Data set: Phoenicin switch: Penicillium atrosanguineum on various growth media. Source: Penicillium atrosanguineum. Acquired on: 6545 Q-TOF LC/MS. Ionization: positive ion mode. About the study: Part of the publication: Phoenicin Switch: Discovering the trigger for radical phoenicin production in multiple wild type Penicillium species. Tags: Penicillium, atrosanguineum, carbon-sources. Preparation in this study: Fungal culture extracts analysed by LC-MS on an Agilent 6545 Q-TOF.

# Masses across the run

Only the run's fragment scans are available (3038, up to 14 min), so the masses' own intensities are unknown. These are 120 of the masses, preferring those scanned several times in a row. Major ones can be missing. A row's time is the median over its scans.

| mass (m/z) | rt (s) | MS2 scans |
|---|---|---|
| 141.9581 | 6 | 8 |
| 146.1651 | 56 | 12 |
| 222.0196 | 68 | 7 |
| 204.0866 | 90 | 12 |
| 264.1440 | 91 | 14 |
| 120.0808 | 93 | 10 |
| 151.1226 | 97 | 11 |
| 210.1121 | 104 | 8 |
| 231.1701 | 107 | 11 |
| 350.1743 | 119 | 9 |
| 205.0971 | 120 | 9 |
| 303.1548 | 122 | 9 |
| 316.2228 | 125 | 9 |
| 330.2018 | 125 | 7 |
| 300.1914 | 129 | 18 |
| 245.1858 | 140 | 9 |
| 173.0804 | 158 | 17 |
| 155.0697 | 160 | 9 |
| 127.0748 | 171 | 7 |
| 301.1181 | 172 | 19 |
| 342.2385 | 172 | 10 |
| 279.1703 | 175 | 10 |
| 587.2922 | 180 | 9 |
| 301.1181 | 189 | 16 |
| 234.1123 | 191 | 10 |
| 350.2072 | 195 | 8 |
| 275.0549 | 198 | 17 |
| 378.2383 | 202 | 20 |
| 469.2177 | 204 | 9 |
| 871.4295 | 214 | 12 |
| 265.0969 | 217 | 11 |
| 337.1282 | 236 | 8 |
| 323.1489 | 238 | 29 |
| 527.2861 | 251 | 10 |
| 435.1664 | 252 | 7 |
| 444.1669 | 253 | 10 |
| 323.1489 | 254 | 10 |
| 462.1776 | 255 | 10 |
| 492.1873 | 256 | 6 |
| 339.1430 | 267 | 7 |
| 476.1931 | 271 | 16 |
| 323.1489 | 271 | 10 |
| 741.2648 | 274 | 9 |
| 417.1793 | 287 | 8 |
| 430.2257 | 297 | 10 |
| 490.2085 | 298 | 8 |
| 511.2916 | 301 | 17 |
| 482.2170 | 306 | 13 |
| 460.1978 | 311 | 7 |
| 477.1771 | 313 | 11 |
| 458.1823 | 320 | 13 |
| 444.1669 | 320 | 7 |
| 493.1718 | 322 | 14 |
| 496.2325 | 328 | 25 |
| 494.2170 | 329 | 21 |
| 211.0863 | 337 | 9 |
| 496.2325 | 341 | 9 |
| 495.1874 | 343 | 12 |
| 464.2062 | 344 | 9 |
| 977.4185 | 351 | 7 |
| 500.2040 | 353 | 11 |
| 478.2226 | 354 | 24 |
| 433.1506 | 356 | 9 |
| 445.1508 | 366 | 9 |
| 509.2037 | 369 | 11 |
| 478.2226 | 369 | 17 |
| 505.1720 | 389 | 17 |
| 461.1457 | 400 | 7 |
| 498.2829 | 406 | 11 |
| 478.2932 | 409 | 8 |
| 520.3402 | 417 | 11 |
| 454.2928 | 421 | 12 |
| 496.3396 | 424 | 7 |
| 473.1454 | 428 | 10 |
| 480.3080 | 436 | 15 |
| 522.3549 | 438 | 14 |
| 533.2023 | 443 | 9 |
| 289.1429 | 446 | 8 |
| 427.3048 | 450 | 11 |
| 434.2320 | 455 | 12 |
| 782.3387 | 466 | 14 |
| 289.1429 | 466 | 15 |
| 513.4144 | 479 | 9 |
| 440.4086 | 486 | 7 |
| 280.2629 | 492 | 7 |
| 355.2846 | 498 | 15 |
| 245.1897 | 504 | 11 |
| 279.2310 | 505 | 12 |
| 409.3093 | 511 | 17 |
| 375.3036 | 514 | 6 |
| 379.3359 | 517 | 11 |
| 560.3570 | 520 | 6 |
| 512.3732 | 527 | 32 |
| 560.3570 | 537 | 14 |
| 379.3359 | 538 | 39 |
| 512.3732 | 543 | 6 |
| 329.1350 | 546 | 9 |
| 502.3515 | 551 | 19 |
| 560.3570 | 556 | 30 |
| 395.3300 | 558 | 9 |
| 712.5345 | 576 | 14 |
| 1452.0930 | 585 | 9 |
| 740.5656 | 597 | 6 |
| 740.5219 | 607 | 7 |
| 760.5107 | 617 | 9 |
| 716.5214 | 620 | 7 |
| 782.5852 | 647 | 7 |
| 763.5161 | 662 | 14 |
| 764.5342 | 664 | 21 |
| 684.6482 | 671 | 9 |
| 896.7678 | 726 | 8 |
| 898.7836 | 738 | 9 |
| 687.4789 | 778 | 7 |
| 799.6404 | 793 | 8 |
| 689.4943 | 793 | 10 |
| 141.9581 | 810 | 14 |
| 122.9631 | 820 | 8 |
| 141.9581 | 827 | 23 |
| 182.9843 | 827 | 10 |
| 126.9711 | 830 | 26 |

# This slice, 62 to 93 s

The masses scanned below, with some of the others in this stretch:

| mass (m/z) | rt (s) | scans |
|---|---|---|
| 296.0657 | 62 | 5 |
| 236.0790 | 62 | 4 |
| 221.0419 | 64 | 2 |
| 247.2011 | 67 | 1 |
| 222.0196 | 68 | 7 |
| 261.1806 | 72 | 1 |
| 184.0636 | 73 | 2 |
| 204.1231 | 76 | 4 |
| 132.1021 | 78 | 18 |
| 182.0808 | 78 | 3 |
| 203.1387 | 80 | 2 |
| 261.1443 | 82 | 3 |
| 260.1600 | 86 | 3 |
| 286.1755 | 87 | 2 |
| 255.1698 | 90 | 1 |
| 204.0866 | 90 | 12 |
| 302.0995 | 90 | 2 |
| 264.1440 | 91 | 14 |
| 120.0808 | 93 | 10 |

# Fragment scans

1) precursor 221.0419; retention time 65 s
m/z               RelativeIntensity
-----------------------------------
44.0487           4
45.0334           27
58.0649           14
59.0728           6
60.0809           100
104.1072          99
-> Ion formula C6H14KO6+; adduct and structure open. This ion alone may not settle the call. Some main peaks are unassigned, so the spectrum may be mixed.

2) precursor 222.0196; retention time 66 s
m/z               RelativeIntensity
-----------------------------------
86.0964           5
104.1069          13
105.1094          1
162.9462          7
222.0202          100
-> Tentative composition C5H13KNO4S+. This ion alone may not settle the call.

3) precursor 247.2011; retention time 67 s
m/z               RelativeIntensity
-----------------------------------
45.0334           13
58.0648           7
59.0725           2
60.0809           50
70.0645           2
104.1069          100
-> Candidate ion formulas, none certain: C12H27N2O3+, score 0.70. If right, neutral C12H26N2O3, [M+H]+. Under C12H27N2O3+: peaks explained: 104.1069 C5H14NO+, 60.0809 C3H10N+, 58.0648 C3H8N+, 45.0334 C2H5O+. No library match.

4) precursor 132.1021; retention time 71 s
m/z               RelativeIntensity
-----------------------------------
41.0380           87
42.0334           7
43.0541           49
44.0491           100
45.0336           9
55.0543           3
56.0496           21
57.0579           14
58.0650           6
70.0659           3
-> C6H14NO2+; most likely C6H13NO2 as [M+H]+. No structure assigned.
Candidates for C6H13NO2 [M+H]+, with the chance of each:
- Leucine, CC(C)CC(N)C(=O)O, p=40%
- Isoleucine, CCC(C)C(N)C(=O)O, p=20%
- not listed, p=40%
Peak assignments:
- m/z 41.0380 C3H5+ loss of C3H9NO2
- m/z 42.0334 C2H4N+ loss of C4H10O2
- m/z 43.0541 C3H7+ loss of C3H7NO2
- m/z 44.0491 C2H6N+ loss of C4H8O2
- m/z 45.0336 C2H5O+ loss of C4H9NO
- m/z 56.0496 C3H6N+ loss of C3H8O2
- m/z 58.0650 C3H8N+ loss of C3H6O2

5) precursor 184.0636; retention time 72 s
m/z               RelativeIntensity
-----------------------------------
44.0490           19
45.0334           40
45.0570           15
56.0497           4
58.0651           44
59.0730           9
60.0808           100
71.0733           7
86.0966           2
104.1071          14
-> [M]+ of C5H14NO4S, probably choline sulfate, C[N+](C)(C)CCOS(=O)(=O)[O-].
Candidates for C5H13NO4S [M]+, with the chance of each:
- choline sulfate, C[N+](C)(C)CCOS(=O)(=O)[O-], p=83%
- not listed, p=17%
Peak assignments:
- m/z 44.0490 C2H6N+
- m/z 45.0334 C2H5O+
- m/z 56.0497 C3H6N+
- m/z 58.0651 C3H8N+ dimethyliminium
- m/z 60.0808 C3H10N+ protonated trimethylamine
- m/z 104.1071 C5H14NO+ choline

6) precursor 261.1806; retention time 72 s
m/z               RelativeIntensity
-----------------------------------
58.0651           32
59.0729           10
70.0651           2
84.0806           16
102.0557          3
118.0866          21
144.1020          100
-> Tentative composition C12H25N2O4+.
Peak assignments:
- m/z 58.0651 C3H8N+
- m/z 84.0806 C5H10N+
- m/z 118.0866 C5H12NO2+
- m/z 144.1020 C7H14NO2+

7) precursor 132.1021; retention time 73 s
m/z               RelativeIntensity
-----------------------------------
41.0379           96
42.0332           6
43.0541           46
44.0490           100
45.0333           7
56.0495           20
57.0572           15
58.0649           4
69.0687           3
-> C6H14NO2+; most likely C6H13NO2 as [M+H]+. No structure assigned.
Candidates for C6H13NO2 [M+H]+, with the chance of each:
- Leucine, CC(C)CC(N)C(=O)O, p=40%
- Isoleucine, CCC(C)C(N)C(=O)O, p=20%
- not listed, p=40%
Peak assignments:
- m/z 41.0379 C3H5+ loss of C3H9NO2
- m/z 42.0332 C2H4N+ loss of C4H10O2
- m/z 43.0541 C3H7+ loss of C3H7NO2
- m/z 44.0490 C2H6N+ loss of C4H8O2
- m/z 45.0333 C2H5O+ loss of C4H9NO
- m/z 56.0495 C3H6N+ loss of C3H8O2
- m/z 58.0649 C3H8N+ loss of C3H6O2

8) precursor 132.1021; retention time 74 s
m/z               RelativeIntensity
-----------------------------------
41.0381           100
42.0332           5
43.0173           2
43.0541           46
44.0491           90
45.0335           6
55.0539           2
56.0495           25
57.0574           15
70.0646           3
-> C6H14NO2+; most likely C6H13NO2 as [M+H]+. No structure assigned.
Candidates for C6H13NO2 [M+H]+, with the chance of each:
- Leucine, CC(C)CC(N)C(=O)O, p=40%
- Isoleucine, CCC(C)C(N)C(=O)O, p=20%
- not listed, p=40%
Peak assignments:
- m/z 41.0381 C3H5+ loss of C3H9NO2
- m/z 42.0332 C2H4N+ loss of C4H10O2
- m/z 43.0541 C3H7+ loss of C3H7NO2
- m/z 44.0491 C2H6N+ loss of C4H8O2
- m/z 45.0335 C2H5O+ loss of C4H9NO
- m/z 56.0495 C3H6N+ loss of C3H8O2

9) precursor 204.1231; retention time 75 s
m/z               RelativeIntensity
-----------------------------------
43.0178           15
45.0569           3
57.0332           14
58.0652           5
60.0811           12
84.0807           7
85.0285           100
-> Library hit: Acetylcarnitine; C9H17NO4; [M+H]+; CC(=O)OC(CC(=O)[O-])C[N+](C)(C)C.
Peak assignments:
- m/z 43.0178 C2H3O+
- m/z 57.0332 C3H5O+
- m/z 58.0652 C3H8N+ dimethyliminium
- m/z 60.0811 C3H10N+ protonated trimethylamine
- m/z 84.0807 C5H10N+
- m/z 85.0285 C4H5O2+ acylcarnitine marker

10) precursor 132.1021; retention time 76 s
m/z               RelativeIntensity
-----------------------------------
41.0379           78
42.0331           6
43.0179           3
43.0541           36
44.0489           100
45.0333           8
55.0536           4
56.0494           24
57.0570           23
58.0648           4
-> C6H14NO2+; most likely C6H13NO2 as [M+H]+. No structure assigned.
Candidates for C6H13NO2 [M+H]+, with the chance of each:
- Leucine, CC(C)CC(N)C(=O)O, p=40%
- Isoleucine, CCC(C)C(N)C(=O)O, p=20%
- not listed, p=40%
Peak assignments:
- m/z 41.0379 C3H5+ loss of C3H9NO2
- m/z 42.0331 C2H4N+ loss of C4H10O2
- m/z 43.0541 C3H7+ loss of C3H7NO2
- m/z 44.0489 C2H6N+ loss of C4H8O2
- m/z 45.0333 C2H5O+ loss of C4H9NO
- m/z 56.0494 C3H6N+ loss of C3H8O2

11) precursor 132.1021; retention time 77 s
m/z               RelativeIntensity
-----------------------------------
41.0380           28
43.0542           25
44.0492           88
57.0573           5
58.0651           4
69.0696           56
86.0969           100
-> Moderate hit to Isoleucine, CCC(C)C(N)C(=O)O; C6H13NO2 as [M+H]+. The formula is firmer than the structure. Alternative with the same formula: Leucine (CC(C)CC(N)C(=O)O).
Peak assignments:
- m/z 41.0380 C3H5+ loss of C3H9NO2
- m/z 44.0492 C2H6N+ loss of C4H8O2
- m/z 58.0651 C3H8N+ loss of C3H6O2
- m/z 69.0696 C5H9+ loss of CH5NO2
- m/z 86.0969 C5H12N+ loss of CH2O2

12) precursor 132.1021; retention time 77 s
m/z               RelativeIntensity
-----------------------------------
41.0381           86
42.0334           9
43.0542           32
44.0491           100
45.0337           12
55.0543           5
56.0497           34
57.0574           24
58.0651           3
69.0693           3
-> C6H14NO2+; most likely C6H13NO2 as [M+H]+. No structure assigned.
Candidates for C6H13NO2 [M+H]+, with the chance of each:
- Leucine, CC(C)CC(N)C(=O)O, p=40%
- Isoleucine, CCC(C)C(N)C(=O)O, p=20%
- not listed, p=40%
Peak assignments:
- m/z 41.0381 C3H5+ loss of C3H9NO2
- m/z 42.0334 C2H4N+ loss of C4H10O2
- m/z 43.0542 C3H7+ loss of C3H7NO2
- m/z 44.0491 C2H6N+ loss of C4H8O2
- m/z 45.0337 C2H5O+ loss of C4H9NO
- m/z 55.0543 C4H7+ loss of C2H7NO2
- m/z 56.0497 C3H6N+ loss of C3H8O2

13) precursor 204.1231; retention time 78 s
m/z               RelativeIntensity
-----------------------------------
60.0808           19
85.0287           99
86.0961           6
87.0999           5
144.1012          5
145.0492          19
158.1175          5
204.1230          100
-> Ion formula C9H18NO4+; adduct and structure open.
Peak assignments:
- m/z 60.0808 C3H10N+
- m/z 85.0287 C4H5O2+
- m/z 86.0961 C5H12N+
- m/z 144.1012 C7H14NO2+ loss of C2H4O2
- m/z 145.0492 C6H9O4+ loss of C3H9N
- m/z 158.1175 C8H16NO2+ loss of CH2O2
- m/z 204.1230 precursor

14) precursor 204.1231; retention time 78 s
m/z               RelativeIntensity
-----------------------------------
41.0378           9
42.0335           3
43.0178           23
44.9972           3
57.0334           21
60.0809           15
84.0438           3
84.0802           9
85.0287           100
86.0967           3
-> C9H17NO4, seen as [M+H]+. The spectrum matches Acetylcarnitine, CC(=O)OC(CC(=O)[O-])C[N+](C)(C)C (MSI level 2). Shorthand CAR 2:0.
Peak assignments:
- m/z 41.0378 C3H5+
- m/z 43.0178 C2H3O+
- m/z 57.0334 C3H5O+
- m/z 60.0809 C3H10N+ protonated trimethylamine
- m/z 84.0802 C5H10N+
- m/z 85.0287 C4H5O2+ acylcarnitine marker

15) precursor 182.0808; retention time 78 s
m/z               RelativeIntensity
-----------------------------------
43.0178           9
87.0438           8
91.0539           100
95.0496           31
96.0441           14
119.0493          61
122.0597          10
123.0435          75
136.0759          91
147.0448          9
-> C9H11NO3, seen as [M+H]+. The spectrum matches Tyrosine, NC(Cc1ccc(O)cc1)C(=O)O (MSI level 2).
Peak assignments:
- m/z 91.0539 C7H7+ benzyl/tropylium
- m/z 95.0496 C6H7O+ (piece *c1ccc(O)cc1)
- m/z 119.0493 C8H7O+ loss of CH5NO2
- m/z 123.0435 C7H7O2+ loss of C2H5NO
- m/z 136.0759 C8H10NO+ tyrosine immonium
- m/z 147.0448 C9H7O2+ loss of H2O + NH3

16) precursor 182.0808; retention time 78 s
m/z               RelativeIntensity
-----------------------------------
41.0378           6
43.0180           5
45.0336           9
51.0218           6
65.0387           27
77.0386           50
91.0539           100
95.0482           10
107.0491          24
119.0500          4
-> Ion formula C9H12NO3+; adduct and structure open.
Peak assignments:
- m/z 41.0378 C3H5+
- m/z 43.0180 C2H3O+
- m/z 45.0336 C2H5O+
- m/z 65.0387 C5H5+
- m/z 77.0386 C6H5+
- m/z 91.0539 C7H7+ loss of C2H5NO3
- m/z 95.0482 C6H7O+ loss of C3H5NO2
- m/z 107.0491 C7H7O+ loss of C2H5NO2

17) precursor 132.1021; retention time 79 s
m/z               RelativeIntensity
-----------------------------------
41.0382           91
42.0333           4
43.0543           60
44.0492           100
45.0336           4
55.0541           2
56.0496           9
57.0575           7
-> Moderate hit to Leucine, CC(C)CC(N)C(=O)O; C6H13NO2 as [M+H]+. The formula is firmer than the structure. The isomer Norleucine (CCCCC(N)C(=O)O) fits about as well.
Peak assignments:
- m/z 41.0382 C3H5+ loss of C3H9NO2
- m/z 43.0543 C3H7+ loss of C3H7NO2
- m/z 44.0492 C2H6N+ loss of C4H8O2
- m/z 55.0541 C4H7+ loss of C2H7NO2

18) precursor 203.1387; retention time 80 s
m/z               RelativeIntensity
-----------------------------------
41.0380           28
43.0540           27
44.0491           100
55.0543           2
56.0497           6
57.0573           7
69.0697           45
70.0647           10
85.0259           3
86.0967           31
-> C9H19N2O3+; most likely C9H18N2O3 as [M+H]+. No structure assigned.
Candidates for C9H18N2O3 [M+H]+, with the chance of each:
- Leu-ala, CC(C)CC(N)C(=O)NC(C)C(=O)O, p=12%
- H-ile-ala-oh, CCC(C)C(N)C(=O)NC(C)C(=O)O, p=5%
- not listed, p=83%
Peak assignments:
- m/z 41.0380 C3H5+
- m/z 43.0540 C3H7+
- m/z 44.0491 C2H6N+
- m/z 56.0497 C3H6N+
- m/z 69.0697 C5H9+
- m/z 70.0647 C4H8N+
- m/z 86.0967 C5H12N+

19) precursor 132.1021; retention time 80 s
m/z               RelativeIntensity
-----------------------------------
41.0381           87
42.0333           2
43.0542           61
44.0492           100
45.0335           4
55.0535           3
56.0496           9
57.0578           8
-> C6H13NO2, [M+H]+: Leucine or an isomer (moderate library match). CC(C)CC(N)C(=O)O The isomer Norleucine (CCCCC(N)C(=O)O) fits about as well.
Peak assignments:
- m/z 41.0381 C3H5+ loss of C3H9NO2
- m/z 43.0542 C3H7+ loss of C3H7NO2
- m/z 44.0492 C2H6N+ loss of C4H8O2
- m/z 55.0535 C4H7+ loss of C2H7NO2

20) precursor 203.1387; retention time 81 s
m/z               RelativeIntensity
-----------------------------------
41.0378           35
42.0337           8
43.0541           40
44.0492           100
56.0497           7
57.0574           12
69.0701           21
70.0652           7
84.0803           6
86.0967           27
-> C9H19N2O3+; most likely C9H18N2O3 as [M+H]+. No structure assigned.
Candidates for C9H18N2O3 [M+H]+, with the chance of each:
- Leu-ala, CC(C)CC(N)C(=O)NC(C)C(=O)O, p=12%
- H-ile-ala-oh, CCC(C)C(N)C(=O)NC(C)C(=O)O, p=5%
- not listed, p=83%
Peak assignments:
- m/z 41.0378 C3H5+
- m/z 42.0337 C2H4N+
- m/z 43.0541 C3H7+
- m/z 44.0492 C2H6N+
- m/z 56.0497 C3H6N+
- m/z 69.0701 C5H9+
- m/z 70.0652 C4H8N+
- m/z 84.0803 C5H10N+
- m/z 86.0967 C5H12N+

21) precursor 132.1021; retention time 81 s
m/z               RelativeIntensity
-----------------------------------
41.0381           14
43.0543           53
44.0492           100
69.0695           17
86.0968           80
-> [M+H]+ of C6H13NO2; a weak lead is Isoleucine, CCC(C)C(N)C(=O)O or something close to it. Class: Carboxylic acids and derivatives.
Peak assignments:
- m/z 41.0381 C3H5+ loss of C3H9NO2
- m/z 43.0543 C3H7+ loss of C3H7NO2
- m/z 44.0492 C2H6N+ loss of C4H8O2
- m/z 69.0695 C5H9+ loss of CH5NO2
- m/z 86.0968 C5H12N+ loss of CH2O2

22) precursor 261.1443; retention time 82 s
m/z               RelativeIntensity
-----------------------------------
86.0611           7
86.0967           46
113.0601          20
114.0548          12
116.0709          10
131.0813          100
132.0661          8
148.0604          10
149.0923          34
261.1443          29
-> [M+H]+ of C11H20N2O5, probably CC(=CC(=O)N(O)CCCC(N)C(=O)O)CCO.
Candidates for C11H20N2O5 [M+H]+, with the chance of each:
- CC(=CC(=O)N(O)CCCC(N)C(=O)O)CCO, p=75%
- not listed, p=25%
Peak assignments:
- m/z 86.0967 C5H12N+
- m/z 113.0601 C6H9O2+ (piece *C(=O)C=C(C)CCO)
- m/z 114.0548 C5H8NO2+
- m/z 116.0709 C5H10NO2+ (piece *CCCC(N)C(=O)O)
- m/z 131.0813 C5H11N2O2+
- m/z 132.0661 C5H10NO3+
- m/z 148.0604 C5H10NO4+
- m/z 149.0923 C5H13N2O3+ (piece *N(O)CCCC(N)C(=O)O)
- m/z 261.1443 precursor

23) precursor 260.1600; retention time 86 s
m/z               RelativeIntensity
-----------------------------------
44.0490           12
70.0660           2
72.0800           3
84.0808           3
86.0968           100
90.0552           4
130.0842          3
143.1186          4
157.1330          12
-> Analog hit: Leu-Glu | CC(C)CC(N)C(=O)NC(CCC(=O)O)C(=O)O | [M+H]+ | delta -0.9840 | +HN -O. That gives C11H21N3O4 ([M+H]+). The link is tentative.
Peak assignments:
- m/z 70.0660 C4H8N+
- m/z 72.0800 C4H10N+
- m/z 84.0808 C5H10N+
- m/z 86.0968 C5H12N+
- m/z 143.1186 C7H15N2O+

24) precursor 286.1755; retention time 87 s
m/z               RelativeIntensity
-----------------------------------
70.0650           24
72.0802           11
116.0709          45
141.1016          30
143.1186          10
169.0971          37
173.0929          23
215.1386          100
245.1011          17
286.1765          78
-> Low-mass fragments fit 169.0971 C8H13N2O2+, 141.1016 C7H13N2O+, 116.0709 C5H10NO2+, 72.0802 C4H10N+, 70.0650 C4H8N+. Possible markers: 70.0650 (proline immonium). Candidate ion formulas, none certain: C13H24N3O4+, score 0.34. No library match.

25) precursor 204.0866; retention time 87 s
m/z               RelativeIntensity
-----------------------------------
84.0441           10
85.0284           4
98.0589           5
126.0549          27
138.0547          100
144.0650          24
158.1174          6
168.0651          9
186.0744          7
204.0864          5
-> Ion formula C8H14NO5+; adduct and structure open. Class: Organooxygen compounds.
Peak assignments:
- m/z 84.0441 C4H6NO+
- m/z 126.0549 C6H8NO2+ loss of C2H6O3
- m/z 138.0547 C7H8NO2+
- m/z 144.0650 C6H10NO3+ loss of C2H4O2
- m/z 168.0651 C8H10NO3+ loss of 2 H2O
- m/z 204.0864 precursor

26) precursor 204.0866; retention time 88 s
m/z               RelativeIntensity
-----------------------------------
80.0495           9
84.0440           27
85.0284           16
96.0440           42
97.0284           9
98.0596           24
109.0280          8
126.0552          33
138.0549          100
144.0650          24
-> Ion formula C8H14NO5+; adduct and structure open.
Peak assignments:
- m/z 80.0495 C5H6N+
- m/z 84.0440 C4H6NO+
- m/z 85.0284 C4H5O2+
- m/z 96.0440 C5H6NO+
- m/z 97.0284 C5H5O2+
- m/z 98.0596 C5H8NO+
- m/z 109.0280 C6H5O2+
- m/z 126.0552 C6H8NO2+ loss of C2H6O3
- m/z 138.0549 C7H8NO2+
- m/z 144.0650 C6H10NO3+ loss of C2H4O2

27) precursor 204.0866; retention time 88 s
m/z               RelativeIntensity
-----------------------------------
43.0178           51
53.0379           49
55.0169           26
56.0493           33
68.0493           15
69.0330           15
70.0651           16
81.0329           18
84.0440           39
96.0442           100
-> Ion formula C8H14NO5+; adduct and structure open.
Candidates, with the chance of each:
- N-Acetyl-D-Mannosamine, CC(=O)NC(C=O)C(O)C(O)C(O)CO as [M+H-H2O]+, p=20%
- N-acetylglucosamine, CC(=O)NC1C(O)OC(CO)C(O)C1O as [M+H-H2O]+, p=15%
- CC(=O)NC1C2OCC(O2)C(O)C1O as [M+H]+, p=9%
- CC1=NC2C(O1)OC(CO)C(O)C2O as [M+H]+, p=6%
- not listed, p=50%
Peak assignments:
- m/z 43.0178 C2H3O+
- m/z 53.0379 C4H5+
- m/z 55.0169 C3H3O+
- m/z 56.0493 C3H6N+
- m/z 68.0493 C4H6N+
- m/z 69.0330 C4H5O+
- m/z 70.0651 C4H8N+
- m/z 81.0329 C5H5O+
- m/z 84.0440 C4H6NO+
- m/z 96.0442 C5H6NO+

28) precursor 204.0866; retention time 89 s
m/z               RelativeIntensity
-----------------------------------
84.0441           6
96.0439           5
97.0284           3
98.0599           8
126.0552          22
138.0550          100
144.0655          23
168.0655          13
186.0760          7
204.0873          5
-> Ion formula C8H14NO5+; adduct and structure open.
Peak assignments:
- m/z 84.0441 C4H6NO+
- m/z 96.0439 C5H6NO+
- m/z 98.0599 C5H8NO+
- m/z 126.0552 C6H8NO2+ loss of C2H6O3
- m/z 138.0550 C7H8NO2+
- m/z 144.0655 C6H10NO3+ loss of C2H4O2
- m/z 168.0655 C8H10NO3+ loss of 2 H2O
- m/z 186.0760 C8H12NO4+ loss of H2O
- m/z 204.0873 precursor

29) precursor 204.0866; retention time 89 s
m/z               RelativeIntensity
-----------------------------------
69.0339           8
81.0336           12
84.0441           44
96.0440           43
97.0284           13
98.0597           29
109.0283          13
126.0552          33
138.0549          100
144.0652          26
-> Ion formula C8H14NO5+; adduct and structure open.
Peak assignments:
- m/z 69.0339 C4H5O+
- m/z 81.0336 C5H5O+
- m/z 84.0441 C4H6NO+
- m/z 96.0440 C5H6NO+
- m/z 97.0284 C5H5O2+
- m/z 98.0597 C5H8NO+
- m/z 109.0283 C6H5O2+
- m/z 126.0552 C6H8NO2+ loss of C2H6O3
- m/z 138.0549 C7H8NO2+
- m/z 144.0652 C6H10NO3+ loss of C2H4O2

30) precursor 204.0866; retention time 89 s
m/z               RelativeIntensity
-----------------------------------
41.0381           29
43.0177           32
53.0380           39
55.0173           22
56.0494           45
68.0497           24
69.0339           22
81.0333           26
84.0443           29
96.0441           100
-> Ion formula C8H14NO5+; adduct and structure open.
Peak assignments:
- m/z 41.0381 C3H5+
- m/z 43.0177 C2H3O+
- m/z 53.0380 C4H5+
- m/z 55.0173 C3H3O+
- m/z 56.0494 C3H6N+
- m/z 68.0497 C4H6N+
- m/z 69.0339 C4H5O+
- m/z 81.0333 C5H5O+
- m/z 84.0443 C4H6NO+
- m/z 96.0441 C5H6NO+

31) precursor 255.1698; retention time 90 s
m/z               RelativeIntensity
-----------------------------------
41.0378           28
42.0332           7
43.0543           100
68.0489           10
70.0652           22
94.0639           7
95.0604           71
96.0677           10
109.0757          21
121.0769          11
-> Ion formula C13H23N2O3+; adduct and structure open. This scan alone may not settle the call.
Peak assignments:
- m/z 41.0378 C3H5+
- m/z 42.0332 C2H4N+
- m/z 43.0543 C3H7+
- m/z 68.0489 C4H6N+
- m/z 70.0652 C4H8N+
- m/z 95.0604 C5H7N2+
- m/z 109.0757 C6H9N2+
- m/z 121.0769 C7H9N2+

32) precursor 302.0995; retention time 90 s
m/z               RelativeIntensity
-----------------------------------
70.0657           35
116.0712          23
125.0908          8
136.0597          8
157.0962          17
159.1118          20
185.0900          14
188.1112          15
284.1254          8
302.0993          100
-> Ion formula C11H21KNO6+; adduct and structure open. This ion alone may not settle the call.

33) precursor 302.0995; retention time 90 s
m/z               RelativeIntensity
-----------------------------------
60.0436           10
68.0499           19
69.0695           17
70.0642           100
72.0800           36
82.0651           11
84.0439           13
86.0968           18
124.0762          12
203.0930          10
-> C11H21KNO6+; most likely C11H21NO6 as [M+K]+. No structure assigned. This ion alone may not settle the call.
Peak assignments:
- m/z 60.0436 C2H6NO+
- m/z 68.0499 C4H6N+
- m/z 69.0695 C5H9+
- m/z 70.0642 C4H8N+
- m/z 72.0800 C4H10N+
- m/z 82.0651 C5H8N+
- m/z 84.0439 C4H6NO+
- m/z 86.0968 C5H12N+
- m/z 124.0762 C7H10NO+

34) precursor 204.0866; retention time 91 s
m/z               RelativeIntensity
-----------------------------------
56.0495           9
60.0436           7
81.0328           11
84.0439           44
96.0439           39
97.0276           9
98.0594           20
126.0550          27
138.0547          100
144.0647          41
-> Ion formula C8H14NO5+; adduct and structure open.
Peak assignments:
- m/z 56.0495 C3H6N+
- m/z 60.0436 C2H6NO+
- m/z 81.0328 C5H5O+
- m/z 84.0439 C4H6NO+
- m/z 96.0439 C5H6NO+
- m/z 97.0276 C5H5O2+
- m/z 98.0594 C5H8NO+
- m/z 126.0550 C6H8NO2+ loss of C2H6O3
- m/z 138.0547 C7H8NO2+
- m/z 144.0647 C6H10NO3+ loss of C2H4O2

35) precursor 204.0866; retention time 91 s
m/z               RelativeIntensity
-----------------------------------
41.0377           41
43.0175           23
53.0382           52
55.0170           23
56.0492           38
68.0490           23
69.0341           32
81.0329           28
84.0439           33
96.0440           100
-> Ion formula C8H14NO5+; adduct and structure open.
Peak assignments:
- m/z 41.0377 C3H5+
- m/z 43.0175 C2H3O+
- m/z 53.0382 C4H5+
- m/z 55.0170 C3H3O+
- m/z 56.0492 C3H6N+
- m/z 68.0490 C4H6N+
- m/z 69.0341 C4H5O+
- m/z 81.0329 C5H5O+
- m/z 84.0439 C4H6NO+
- m/z 96.0440 C5H6NO+

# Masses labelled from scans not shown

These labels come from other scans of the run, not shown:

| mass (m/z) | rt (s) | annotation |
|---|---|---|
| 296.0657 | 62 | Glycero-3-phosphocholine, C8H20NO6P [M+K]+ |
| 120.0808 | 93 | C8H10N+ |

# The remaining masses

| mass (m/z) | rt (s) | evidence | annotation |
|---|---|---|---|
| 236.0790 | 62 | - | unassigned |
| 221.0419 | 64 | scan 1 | probably C6H14KO6+ (the spectrum may be mixed) |
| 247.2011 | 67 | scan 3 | unassigned |
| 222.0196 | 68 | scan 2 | tentatively C5H13KNO4S+ |
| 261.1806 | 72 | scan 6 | tentatively C12H25N2O4+ |
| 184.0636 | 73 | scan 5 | likely choline sulfate, C5H14NO4S [M]+ |
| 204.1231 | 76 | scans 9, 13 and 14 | putatively Acetylcarnitine, C9H17NO4 [M+H]+ |
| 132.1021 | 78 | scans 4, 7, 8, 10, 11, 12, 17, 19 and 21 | tentatively Isoleucine or an isomer, C6H13NO2 [M+H]+ |
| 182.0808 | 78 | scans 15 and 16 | putatively Tyrosine, C9H11NO3 [M+H]+ |
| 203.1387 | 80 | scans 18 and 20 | probably C9H18N2O3 [M+H]+ |
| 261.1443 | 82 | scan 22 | likely CC(=CC(=O)N(O)CCCC(N)C(=O)O)CCO, C11H20N2O5 [M+H]+ |
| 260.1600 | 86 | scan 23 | probably C11H21N3O4 [M+H]+ |
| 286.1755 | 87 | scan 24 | unassigned |
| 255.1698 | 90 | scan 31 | probably C13H23N2O3+ |
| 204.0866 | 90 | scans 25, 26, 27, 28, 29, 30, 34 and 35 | C8H14NO5+ |
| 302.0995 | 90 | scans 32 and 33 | probably C11H21NO6 [M+K]+ |
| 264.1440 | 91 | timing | probably [M+H]+ of the molecule that gives 302.0995 (C11H21NO6) |

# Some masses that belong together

- At 90 s, 2 masses probably come from one molecule, C11H21NO6: 302.0995 [M+K]+ and 264.1440 [M+H]+.